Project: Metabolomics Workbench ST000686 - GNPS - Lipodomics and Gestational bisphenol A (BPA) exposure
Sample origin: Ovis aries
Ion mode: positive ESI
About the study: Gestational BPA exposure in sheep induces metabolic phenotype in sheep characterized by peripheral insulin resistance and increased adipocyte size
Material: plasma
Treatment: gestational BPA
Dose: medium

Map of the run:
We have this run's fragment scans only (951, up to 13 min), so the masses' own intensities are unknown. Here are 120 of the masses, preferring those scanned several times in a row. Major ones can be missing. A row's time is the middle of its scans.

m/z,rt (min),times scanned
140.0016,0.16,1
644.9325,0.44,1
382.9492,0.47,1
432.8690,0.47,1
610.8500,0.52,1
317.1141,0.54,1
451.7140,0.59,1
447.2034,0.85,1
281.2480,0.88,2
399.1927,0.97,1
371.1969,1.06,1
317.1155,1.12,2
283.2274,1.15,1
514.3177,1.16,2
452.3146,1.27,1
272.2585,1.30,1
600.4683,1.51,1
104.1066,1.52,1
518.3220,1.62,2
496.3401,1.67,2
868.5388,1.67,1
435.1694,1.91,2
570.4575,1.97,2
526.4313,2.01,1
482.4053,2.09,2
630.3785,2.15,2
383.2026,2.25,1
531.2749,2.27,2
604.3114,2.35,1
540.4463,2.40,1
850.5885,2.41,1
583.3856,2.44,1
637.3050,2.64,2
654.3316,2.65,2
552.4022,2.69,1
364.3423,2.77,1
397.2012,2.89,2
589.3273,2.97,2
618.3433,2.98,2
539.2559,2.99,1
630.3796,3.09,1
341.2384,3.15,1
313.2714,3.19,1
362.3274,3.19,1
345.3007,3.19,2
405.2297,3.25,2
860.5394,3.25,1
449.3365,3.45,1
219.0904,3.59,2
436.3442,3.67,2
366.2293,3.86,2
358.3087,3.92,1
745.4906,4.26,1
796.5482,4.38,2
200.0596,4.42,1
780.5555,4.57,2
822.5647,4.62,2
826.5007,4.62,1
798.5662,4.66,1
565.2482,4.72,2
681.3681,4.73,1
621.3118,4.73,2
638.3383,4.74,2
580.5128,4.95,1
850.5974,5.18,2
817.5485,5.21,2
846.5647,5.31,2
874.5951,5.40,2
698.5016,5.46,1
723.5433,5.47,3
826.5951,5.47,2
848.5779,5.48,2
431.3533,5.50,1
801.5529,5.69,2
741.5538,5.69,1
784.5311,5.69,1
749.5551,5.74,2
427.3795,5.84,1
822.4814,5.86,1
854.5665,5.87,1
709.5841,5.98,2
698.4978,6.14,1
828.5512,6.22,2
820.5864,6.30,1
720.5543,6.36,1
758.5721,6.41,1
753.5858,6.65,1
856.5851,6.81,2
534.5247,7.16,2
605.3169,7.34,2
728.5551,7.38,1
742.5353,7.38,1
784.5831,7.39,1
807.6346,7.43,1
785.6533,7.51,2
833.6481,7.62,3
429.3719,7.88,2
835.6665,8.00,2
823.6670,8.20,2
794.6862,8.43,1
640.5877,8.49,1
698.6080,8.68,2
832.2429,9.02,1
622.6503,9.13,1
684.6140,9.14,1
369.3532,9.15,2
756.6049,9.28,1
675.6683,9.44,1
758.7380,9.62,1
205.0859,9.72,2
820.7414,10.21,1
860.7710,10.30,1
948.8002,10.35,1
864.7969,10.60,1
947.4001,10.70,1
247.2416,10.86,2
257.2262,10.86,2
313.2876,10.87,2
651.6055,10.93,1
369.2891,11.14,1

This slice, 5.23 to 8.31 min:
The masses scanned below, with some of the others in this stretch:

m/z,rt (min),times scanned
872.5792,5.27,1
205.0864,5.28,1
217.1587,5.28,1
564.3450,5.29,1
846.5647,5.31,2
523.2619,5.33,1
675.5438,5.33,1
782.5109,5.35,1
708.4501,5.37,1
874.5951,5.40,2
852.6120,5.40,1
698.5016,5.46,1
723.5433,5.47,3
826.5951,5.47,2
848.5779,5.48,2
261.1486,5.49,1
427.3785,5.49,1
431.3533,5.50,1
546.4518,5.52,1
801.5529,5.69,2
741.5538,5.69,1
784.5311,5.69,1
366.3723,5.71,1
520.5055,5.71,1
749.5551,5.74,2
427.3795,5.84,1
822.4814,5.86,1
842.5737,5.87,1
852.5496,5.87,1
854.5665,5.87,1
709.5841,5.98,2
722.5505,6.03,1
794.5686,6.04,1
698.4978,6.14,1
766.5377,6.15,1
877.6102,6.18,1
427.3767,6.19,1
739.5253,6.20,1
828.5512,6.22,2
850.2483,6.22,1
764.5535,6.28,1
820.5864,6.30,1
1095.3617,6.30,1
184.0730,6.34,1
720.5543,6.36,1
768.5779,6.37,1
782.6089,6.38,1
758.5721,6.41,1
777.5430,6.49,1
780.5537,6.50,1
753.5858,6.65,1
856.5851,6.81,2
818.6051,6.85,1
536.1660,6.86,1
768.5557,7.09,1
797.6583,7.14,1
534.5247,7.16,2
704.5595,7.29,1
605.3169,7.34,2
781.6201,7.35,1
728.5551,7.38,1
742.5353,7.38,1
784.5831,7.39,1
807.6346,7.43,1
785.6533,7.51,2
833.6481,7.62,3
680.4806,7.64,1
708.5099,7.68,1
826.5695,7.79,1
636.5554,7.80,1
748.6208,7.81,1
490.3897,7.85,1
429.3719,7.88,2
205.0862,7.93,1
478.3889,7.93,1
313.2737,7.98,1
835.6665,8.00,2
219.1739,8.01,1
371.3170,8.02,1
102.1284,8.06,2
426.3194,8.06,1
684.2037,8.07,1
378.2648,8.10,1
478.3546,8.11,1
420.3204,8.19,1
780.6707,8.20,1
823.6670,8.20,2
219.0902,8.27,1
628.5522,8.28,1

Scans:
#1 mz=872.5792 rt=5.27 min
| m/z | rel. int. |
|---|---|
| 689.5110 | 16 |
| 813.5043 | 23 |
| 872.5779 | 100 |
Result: Likely the lipid PC 40:6;O (C48H84NO9P, [M+Na]+).
Annotated peaks: 872.5779: C48H84NNaO9P+ (precursor); 813.5043: C45H75NaO9P+ (C3H9N lost)

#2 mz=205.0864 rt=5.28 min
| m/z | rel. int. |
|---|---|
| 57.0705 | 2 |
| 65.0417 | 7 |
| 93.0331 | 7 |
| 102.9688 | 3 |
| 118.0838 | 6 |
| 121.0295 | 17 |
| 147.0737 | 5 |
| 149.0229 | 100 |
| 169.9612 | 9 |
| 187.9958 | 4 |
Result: The ion is C12H13O3+. Likely class: Benzene and substituted derivatives. A better scan would help confirm this.
Annotated peaks: 149.0229: C8H5O3+ (C4H8 lost); 121.0295: C7H5O2+ (C5H8O lost); 93.0331: C6H5O+ (C6H8O2 lost)

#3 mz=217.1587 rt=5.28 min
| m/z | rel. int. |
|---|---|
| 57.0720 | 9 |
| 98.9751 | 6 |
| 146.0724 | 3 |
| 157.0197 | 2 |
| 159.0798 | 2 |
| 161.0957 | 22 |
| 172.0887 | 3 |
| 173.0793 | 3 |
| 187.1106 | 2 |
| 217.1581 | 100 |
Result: Best ion formula, uncertain: C15H21O+. This spectrum alone may not be enough to confirm it.
Annotated peaks: 217.1581: C15H21O+ (precursor); 187.1106: C13H15O+ (C2H6 lost); 161.0957: C11H13O+ (C4H8 lost); 159.0798: C11H11O+ (C4H10 lost); 146.0724: C10H10O+•

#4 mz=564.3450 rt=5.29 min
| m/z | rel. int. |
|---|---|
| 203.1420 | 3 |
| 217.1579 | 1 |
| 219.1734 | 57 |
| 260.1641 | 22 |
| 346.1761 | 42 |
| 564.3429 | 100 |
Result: Candidate ion formulas, none certain: C31H51NO6P+ 0.47. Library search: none.

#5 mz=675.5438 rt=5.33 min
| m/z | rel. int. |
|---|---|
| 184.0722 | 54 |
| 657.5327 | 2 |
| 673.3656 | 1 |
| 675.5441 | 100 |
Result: Lipid: SM 32:1;O2 (C37H75N2O6P, [M+H]+).
Annotated peaks: 675.5441: C37H76N2O6P+ (precursor); 657.5327: C37H74N2O5P+ (H2O lost); 184.0722: C5H15NO4P+

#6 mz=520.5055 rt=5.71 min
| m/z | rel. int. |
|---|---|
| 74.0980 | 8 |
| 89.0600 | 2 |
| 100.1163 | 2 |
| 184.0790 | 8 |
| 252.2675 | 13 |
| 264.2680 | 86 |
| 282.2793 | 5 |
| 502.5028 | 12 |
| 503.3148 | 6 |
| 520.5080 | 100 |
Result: Likely formula C34H67NO3 ([M+H-H2O]+, ion C34H66NO2+). Likely class: Sphingolipids.
Annotated peaks: 520.5080: C34H66NO2+ (precursor); 282.2793: C18H36NO+; 264.2680: C18H34N+; 252.2675: C17H34N+

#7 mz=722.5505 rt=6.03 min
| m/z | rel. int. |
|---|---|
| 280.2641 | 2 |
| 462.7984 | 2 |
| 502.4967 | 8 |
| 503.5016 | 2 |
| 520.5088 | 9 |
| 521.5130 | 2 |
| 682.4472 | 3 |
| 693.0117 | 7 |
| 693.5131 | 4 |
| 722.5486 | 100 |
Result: A weak lead: PC O-34:4, C42H78NO7P, [M+H-H2O]+. A better scan would help confirm this.
Annotated peaks: 722.5486: C42H77NO6P+ (precursor); 693.5131: C40H72NO6P+•; 520.5088: C34H66NO2+; 502.4967: C34H64NO+; 280.2641: C18H34NO+

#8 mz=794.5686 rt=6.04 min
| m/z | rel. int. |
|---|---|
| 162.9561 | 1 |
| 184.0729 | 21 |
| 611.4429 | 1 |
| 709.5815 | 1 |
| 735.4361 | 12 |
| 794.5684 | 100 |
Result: Best ion formula, uncertain: C45H81NO8P+.
Annotated peaks: 794.5684: C45H81NO8P+ (precursor); 611.4429: C35H64O6P+ (C10H17NO2 lost); 184.0729: C5H15NO4P+

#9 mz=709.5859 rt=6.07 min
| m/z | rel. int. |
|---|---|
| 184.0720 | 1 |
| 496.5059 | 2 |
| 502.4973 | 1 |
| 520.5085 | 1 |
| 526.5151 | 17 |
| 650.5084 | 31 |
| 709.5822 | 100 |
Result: Mass differences fit C3H9N to 650.5084. Candidate ion formulas, none certain: C38H82N2O7P+ 0.10; C45H77N2O4+ 0.08. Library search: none.

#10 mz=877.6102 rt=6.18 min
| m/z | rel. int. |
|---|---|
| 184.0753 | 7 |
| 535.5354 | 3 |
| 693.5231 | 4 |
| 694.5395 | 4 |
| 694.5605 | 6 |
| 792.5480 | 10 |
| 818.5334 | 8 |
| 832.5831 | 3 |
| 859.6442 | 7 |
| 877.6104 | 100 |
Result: Mass differences fit CH3NO to 832.5831, C3H9N to 818.5334. Formula: undetermined. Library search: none.

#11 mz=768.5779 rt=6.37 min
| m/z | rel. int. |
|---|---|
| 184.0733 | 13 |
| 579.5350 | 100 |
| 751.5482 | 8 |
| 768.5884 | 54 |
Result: Likely formula C40H79O10P ([M+NH4]+, ion C40H83NO10P+). Likely class: Glycerophospholipids.
Annotated peaks: 751.5482: C40H80O10P+ (NH3 lost); 579.5350: C37H71O4+; 184.0733: C5H15NO4P+

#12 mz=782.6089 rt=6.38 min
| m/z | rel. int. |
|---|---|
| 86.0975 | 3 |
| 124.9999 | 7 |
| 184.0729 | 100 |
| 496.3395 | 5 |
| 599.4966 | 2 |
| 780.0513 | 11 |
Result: Precursor ion composition C45H85NO7P+; no structure assigned.
Annotated peaks: 496.3395: C24H51NO7P+; 184.0729: C5H15NO4P+; 124.9999: C2H6O4P+

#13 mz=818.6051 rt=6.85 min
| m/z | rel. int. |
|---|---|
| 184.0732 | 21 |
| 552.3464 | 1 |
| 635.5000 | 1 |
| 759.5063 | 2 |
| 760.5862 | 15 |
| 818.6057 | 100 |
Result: Level 3: PC O-40:7 | C48H84NO7P | [M+H]+.
Annotated peaks: 818.6057: C48H85NO7P+ (precursor); 184.0732: C5H15NO4P+

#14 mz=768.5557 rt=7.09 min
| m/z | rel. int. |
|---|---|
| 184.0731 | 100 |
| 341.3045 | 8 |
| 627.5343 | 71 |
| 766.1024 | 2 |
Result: The ion is C43H79NO8P+. Likely class: Glycerophospholipids.
Annotated peaks: 627.5343: C41H71O4+ (C2H8NO4P lost); 341.3045: C21H41O3+; 184.0731: C5H15NO4P+

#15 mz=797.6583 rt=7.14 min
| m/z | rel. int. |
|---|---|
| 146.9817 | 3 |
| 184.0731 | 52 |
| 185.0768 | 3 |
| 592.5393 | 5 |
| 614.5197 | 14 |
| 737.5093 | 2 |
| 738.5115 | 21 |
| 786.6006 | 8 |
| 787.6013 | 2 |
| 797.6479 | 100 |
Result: Likely the lipid SM 41:3;O2 (C46H89N2O6P, [M+H]+).
Annotated peaks: 797.6479: C46H90N2O6P+ (precursor); 592.5393: C34H75NO4P+; 184.0731: C5H15NO4P+

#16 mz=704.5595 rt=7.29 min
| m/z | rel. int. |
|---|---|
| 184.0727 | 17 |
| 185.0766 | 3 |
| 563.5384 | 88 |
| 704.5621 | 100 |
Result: The ion is C39H79NO7P+. Likely class: Glycerophospholipids.
Annotated peaks: 704.5621: C39H79NO7P+ (precursor); 563.5384: C37H71O3+ (C2H8NO4P lost); 184.0727: C5H15NO4P+

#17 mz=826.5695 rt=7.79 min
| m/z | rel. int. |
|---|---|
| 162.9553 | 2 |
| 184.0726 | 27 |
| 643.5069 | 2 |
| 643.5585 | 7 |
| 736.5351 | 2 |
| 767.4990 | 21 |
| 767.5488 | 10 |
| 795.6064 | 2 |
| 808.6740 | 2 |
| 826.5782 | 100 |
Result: Best ion formula, uncertain: C47H82NNaO7P+. This ion alone may not settle the call.
Annotated peaks: 826.5782: C47H82NNaO7P+ (precursor); 767.4990: C44H73NaO7P+ (C3H9N lost); 736.5351: C44H76NNaO4P+ (C3H6O3 lost)

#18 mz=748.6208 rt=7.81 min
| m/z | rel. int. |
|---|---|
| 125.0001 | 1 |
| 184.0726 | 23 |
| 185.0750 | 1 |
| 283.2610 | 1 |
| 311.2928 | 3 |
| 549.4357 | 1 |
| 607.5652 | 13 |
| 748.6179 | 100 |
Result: [M+H]+ of PC O-34:0, C42H86NO7P (rule-based lipid annotation). Sum composition; the individual chains are not resolved.
Annotated peaks: 748.6179: C42H87NO7P+ (precursor); 607.5652: C39H75O4+; 311.2928: C20H39O2+; 283.2610: C18H35O2+; 184.0726: C5H15NO4P+

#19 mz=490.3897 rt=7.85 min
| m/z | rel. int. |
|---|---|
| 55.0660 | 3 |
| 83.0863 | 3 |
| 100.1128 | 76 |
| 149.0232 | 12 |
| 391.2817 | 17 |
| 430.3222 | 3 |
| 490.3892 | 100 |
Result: Likely formula C30H51NO4 ([M+H]+, ion C30H52NO4+).
Annotated peaks: 490.3892: C30H52NO4+ (precursor); 391.2817: C24H39O4+ (C6H13N lost); 149.0232: C8H5O3+; 100.1128: C6H14N+; 83.0863: C6H11+

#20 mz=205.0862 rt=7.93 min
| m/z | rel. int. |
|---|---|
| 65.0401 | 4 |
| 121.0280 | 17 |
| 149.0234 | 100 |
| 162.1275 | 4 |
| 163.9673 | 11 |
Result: Likely Monobutyl phthalate, CCCCOC(=O)c1ccccc1C(=O)O or a close isomer (C12H14O4, [M+H-H2O]+). Likely class: Benzene and substituted derivatives.
Candidates for C12H14O4 [M+H-H2O]+, with the chance of each: Monobutyl phthalate, CCCCOC(=O)c1ccccc1C(=O)O (0.39); none of these (0.61)
Annotated peaks: 149.0234: C8H5O3+ (C4H8 lost); 121.0280: C7H5O2+ (C5H8O lost)

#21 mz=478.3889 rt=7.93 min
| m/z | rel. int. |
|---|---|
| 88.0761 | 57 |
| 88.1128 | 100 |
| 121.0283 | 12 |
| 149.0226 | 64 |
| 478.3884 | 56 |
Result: Best ion formula, uncertain: C29H52NO4+. A better scan would help confirm this.
Annotated peaks: 478.3884: C29H52NO4+ (precursor); 149.0226: C8H5O3+; 121.0283: C7H5O2+; 88.1128: C5H14N+; 88.0761: C4H10NO+

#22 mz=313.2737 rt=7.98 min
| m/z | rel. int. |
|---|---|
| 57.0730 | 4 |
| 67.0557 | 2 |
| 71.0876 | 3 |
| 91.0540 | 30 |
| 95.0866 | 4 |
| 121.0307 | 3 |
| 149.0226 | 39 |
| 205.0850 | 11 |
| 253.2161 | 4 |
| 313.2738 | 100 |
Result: The ion is C19H37O3+.

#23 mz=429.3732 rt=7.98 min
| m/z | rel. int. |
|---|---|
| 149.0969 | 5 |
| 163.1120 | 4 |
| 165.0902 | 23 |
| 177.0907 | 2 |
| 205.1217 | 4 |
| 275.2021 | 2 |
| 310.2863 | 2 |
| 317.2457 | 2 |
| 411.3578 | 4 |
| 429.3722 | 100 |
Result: Likely formula C29H48O2 ([M+H]+, ion C29H49O2+). Likely class: Prenol lipids.
Candidates for C29H48O2 [M+H]+, with the chance of each: CC(=CCCC(C)CCCC1(C)CCc2c(C)c(O)c(C)c(C)c2O1)CCCC(C)C (0.38); C=C(C)C(CCC(C)CCCC(C)C)CCC1(C)CCc2c(C)c(O)c(C)c(C)c2O1 (0.04); none of these (0.58)
Annotated peaks: 429.3722: C29H49O2+ (precursor); 317.2457: C21H33O2+ (C8H16 lost); 275.2021: C18H27O2+ (C11H22 lost); 205.1217: C13H17O2+; 177.0907: C11H13O2+; 165.0902: C10H13O2+; 163.1120: C11H15O+; 149.0969: C10H13O+

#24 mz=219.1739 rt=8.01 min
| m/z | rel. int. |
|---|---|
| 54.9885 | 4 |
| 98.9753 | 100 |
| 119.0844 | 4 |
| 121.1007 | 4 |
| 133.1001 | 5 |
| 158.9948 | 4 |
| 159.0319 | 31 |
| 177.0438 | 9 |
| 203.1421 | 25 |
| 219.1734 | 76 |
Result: The ion is C15H23O+. A better scan would help confirm this. Some main peaks are unassigned, so the spectrum may be mixed.

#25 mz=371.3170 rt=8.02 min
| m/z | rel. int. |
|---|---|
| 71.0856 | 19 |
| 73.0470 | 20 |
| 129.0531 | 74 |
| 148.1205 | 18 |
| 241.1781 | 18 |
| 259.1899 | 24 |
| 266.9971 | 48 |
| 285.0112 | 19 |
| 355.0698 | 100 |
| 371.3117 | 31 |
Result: The ion is C22H43O4+.

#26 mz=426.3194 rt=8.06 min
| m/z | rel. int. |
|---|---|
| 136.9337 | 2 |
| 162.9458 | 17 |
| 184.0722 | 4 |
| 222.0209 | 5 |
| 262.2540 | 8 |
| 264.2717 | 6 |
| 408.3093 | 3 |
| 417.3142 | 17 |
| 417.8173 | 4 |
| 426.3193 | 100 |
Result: Mass differences fit H2O to 408.3093. Formula: undetermined. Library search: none.

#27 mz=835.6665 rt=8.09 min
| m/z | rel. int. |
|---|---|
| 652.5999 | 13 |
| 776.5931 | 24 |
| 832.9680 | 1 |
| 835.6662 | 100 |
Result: Likely the lipid SM 42:2;O2 (C47H93N2O6P, [M+Na]+).
Annotated peaks: 835.6662: C47H93N2NaO6P+ (precursor); 776.5931: C44H84NNaO6P+ (C3H9N lost)

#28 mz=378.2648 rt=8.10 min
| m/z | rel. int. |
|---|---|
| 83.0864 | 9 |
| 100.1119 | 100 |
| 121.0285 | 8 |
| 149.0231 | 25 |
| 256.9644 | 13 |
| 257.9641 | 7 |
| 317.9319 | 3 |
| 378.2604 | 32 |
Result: Likely formula C22H35NO4 ([M+H]+, ion C22H36NO4+). Likely class: Benzene and substituted derivatives.
Annotated peaks: 378.2604: C22H36NO4+ (precursor); 149.0231: C8H5O3+; 121.0285: C7H5O2+; 100.1119: C6H14N+; 83.0864: C6H11+

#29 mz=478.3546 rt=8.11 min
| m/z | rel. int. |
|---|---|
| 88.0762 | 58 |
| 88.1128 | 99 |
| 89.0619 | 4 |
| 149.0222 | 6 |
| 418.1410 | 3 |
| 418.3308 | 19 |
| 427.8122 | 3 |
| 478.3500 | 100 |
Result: Mass differences fit C2H4O2 to 418.3308. Candidate ion formulas, none certain: C28H48NO5+ 0.62. Top candidate: [M+H]+ of C28H47NO5. If C28H48NO5+: fragments: 418.3308 C26H44NO3+, 149.0222 C8H5O3+, 88.1128 C5H14N+, 88.0762 C4H10NO+. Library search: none.

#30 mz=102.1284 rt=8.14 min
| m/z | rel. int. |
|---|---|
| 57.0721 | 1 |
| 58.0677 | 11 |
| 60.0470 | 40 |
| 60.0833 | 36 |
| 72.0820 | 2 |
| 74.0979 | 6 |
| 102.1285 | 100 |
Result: Best ion formula, uncertain: C6H16N+.

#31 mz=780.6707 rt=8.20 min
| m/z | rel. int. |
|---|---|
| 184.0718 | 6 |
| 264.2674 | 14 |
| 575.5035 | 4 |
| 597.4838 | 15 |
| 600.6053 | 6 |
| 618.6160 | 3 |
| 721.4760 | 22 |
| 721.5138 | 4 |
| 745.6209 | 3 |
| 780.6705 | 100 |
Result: Best ion formula, uncertain: C47H90NO7+.

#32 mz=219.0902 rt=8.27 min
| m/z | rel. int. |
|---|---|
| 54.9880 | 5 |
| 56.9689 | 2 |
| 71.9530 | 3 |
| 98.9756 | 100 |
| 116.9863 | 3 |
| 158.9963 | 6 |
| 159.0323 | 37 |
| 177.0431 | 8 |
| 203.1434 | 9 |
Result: Likely metal adduct ion.

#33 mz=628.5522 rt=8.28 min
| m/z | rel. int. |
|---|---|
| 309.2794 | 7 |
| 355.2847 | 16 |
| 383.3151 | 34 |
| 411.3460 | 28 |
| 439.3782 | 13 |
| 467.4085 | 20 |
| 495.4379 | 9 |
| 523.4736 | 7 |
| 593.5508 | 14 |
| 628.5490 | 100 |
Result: Level 3: TG 34:0 | C37H70O6 | [M+NH4]+. Only the total of carbons and double bonds is known.
Annotated peaks: 628.5490: C37H74NO6+ (precursor); 523.4736: C33H63O4+ (C4H11NO2 lost); 495.4379: C31H59O4+ (C6H15NO2 lost); 467.4085: C29H55O4+ (C8H19NO2 lost); 439.3782: C27H51O4+ (C10H23NO2 lost); 411.3460: C25H47O4+; 383.3151: C23H43O4+; 355.2847: C21H39O4+; 309.2794: C20H37O2+

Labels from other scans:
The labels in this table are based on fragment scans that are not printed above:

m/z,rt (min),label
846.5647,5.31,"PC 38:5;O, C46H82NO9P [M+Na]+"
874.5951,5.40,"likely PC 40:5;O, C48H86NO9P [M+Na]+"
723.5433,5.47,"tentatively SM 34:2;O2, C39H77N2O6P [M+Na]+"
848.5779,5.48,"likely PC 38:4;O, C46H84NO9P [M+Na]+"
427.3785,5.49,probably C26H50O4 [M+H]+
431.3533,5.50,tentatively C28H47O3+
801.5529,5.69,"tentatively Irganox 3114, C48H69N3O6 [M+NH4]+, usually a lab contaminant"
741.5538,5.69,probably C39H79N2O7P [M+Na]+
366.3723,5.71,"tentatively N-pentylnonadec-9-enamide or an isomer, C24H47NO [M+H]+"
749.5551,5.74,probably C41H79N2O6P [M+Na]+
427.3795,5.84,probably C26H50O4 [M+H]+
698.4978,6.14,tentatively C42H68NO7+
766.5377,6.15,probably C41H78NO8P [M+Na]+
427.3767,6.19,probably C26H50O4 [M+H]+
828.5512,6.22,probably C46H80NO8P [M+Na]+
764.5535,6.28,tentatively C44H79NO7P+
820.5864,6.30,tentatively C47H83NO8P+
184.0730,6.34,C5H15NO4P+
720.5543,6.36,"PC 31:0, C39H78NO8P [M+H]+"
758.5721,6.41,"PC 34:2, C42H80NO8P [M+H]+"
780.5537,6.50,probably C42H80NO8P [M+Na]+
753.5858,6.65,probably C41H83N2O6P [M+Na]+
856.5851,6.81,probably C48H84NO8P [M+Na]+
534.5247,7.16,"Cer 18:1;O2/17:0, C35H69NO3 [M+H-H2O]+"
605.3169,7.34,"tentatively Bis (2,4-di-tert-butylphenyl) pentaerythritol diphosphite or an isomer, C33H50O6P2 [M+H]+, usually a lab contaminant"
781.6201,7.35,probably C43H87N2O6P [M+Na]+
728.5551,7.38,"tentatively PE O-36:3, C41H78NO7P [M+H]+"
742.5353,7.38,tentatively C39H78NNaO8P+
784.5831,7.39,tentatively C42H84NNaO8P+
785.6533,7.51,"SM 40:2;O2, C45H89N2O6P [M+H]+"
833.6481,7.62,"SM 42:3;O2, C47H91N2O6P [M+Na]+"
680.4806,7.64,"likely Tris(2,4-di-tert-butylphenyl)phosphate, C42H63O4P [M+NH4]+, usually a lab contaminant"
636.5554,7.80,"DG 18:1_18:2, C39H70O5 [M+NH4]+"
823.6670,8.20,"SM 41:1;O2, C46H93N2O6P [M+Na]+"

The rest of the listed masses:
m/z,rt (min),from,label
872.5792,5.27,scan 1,"likely PC 40:6;O, C48H84NO9P [M+Na]+"
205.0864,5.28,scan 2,probably C12H13O3+
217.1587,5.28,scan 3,tentatively C15H21O+
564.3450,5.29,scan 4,unlabelled
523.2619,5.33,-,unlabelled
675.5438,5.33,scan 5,"SM 32:1;O2, C37H75N2O6P [M+H]+"
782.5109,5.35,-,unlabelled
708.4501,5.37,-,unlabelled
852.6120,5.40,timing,probably [M+H]+ of the molecule that gives 874.5951 (likely PC 40:5;O)
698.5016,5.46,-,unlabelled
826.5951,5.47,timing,probably [M+H]+ of the molecule that gives 848.5779 (likely PC 38:4;O)
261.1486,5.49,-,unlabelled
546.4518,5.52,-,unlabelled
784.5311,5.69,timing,"probably [M+H]+ of the molecule that gives 801.5529 (tentatively Irganox 3114), usually a lab contaminant"
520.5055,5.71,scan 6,probably C34H67NO3 [M+H-H2O]+
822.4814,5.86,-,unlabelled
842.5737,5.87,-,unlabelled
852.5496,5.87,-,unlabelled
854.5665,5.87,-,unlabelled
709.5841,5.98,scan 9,unlabelled
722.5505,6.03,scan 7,"tentatively PC O-34:4, C42H78NO7P [M+H-H2O]+"
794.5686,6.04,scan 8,tentatively C45H81NO8P+
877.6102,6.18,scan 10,unlabelled
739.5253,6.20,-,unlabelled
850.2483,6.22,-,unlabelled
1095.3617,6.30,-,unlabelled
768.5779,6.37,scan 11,probably C40H79O10P [M+NH4]+
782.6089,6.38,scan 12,C45H85NO7P+
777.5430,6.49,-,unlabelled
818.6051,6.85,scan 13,"PC O-40:7, C48H84NO7P [M+H]+"
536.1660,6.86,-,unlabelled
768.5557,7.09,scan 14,C43H79NO8P+
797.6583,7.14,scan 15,"likely SM 41:3;O2, C46H89N2O6P [M+H]+"
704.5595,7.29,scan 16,C39H79NO7P+
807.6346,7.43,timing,probably [M+Na]+ of the molecule that gives 785.6533 (SM 40:2;O2)
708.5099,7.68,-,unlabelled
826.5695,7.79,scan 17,tentatively C47H82NNaO7P+
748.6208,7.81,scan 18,"PC O-34:0, C42H86NO7P [M+H]+"
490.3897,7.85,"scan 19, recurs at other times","probably C30H51NO4 [M+H]+ (perhaps background, or a peak's tail)"
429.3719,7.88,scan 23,probably C29H48O2 [M+H]+
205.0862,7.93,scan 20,"likely Monobutyl phthalate or an isomer, C12H14O4 [M+H-H2O]+, usually a lab contaminant"
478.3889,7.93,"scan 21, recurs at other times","tentatively C29H52NO4+ (perhaps background, or a peak's tail)"
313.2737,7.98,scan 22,probably C19H37O3+
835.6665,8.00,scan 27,"likely SM 42:2;O2, C47H93N2O6P [M+Na]+"
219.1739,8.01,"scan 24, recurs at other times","probably C15H23O+ (the spectrum may be mixed) (perhaps background, or a peak's tail)"
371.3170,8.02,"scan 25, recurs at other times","probably C22H43O4+ (perhaps background, or a peak's tail)"
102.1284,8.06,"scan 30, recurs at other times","tentatively C6H16N+ (perhaps background, or a peak's tail)"
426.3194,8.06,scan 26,unlabelled
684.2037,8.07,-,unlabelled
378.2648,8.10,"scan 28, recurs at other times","probably C22H35NO4 [M+H]+ (perhaps background, or a peak's tail)"
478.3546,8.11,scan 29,unlabelled
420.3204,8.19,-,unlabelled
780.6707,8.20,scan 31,tentatively C47H90NO7+
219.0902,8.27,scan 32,probably a metal adduct ion
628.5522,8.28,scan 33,"TG 34:0, C37H70O6 [M+NH4]+"

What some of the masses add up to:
- At 5.40 min, 2 masses probably come from one molecule, likely PC 40:5;O (C48H86NO9P): 874.5951 [M+Na]+ and 852.6120 [M+H]+.
- At 5.48 min, 2 masses probably come from one molecule, likely PC 38:4;O (C46H84NO9P): 848.5779 [M+Na]+ and 826.5951 [M+H]+.
- At 5.69 min, 2 masses probably come from one molecule, tentatively Irganox 3114 (C48H69N3O6), usually a lab contaminant: 801.5529 [M+NH4]+ and 784.5311 [M+H]+.
- At 7.51 min, 2 masses probably come from one molecule, SM 40:2;O2 (C45H89N2O6P): 785.6533 [M+H]+ and 807.6346 [M+Na]+.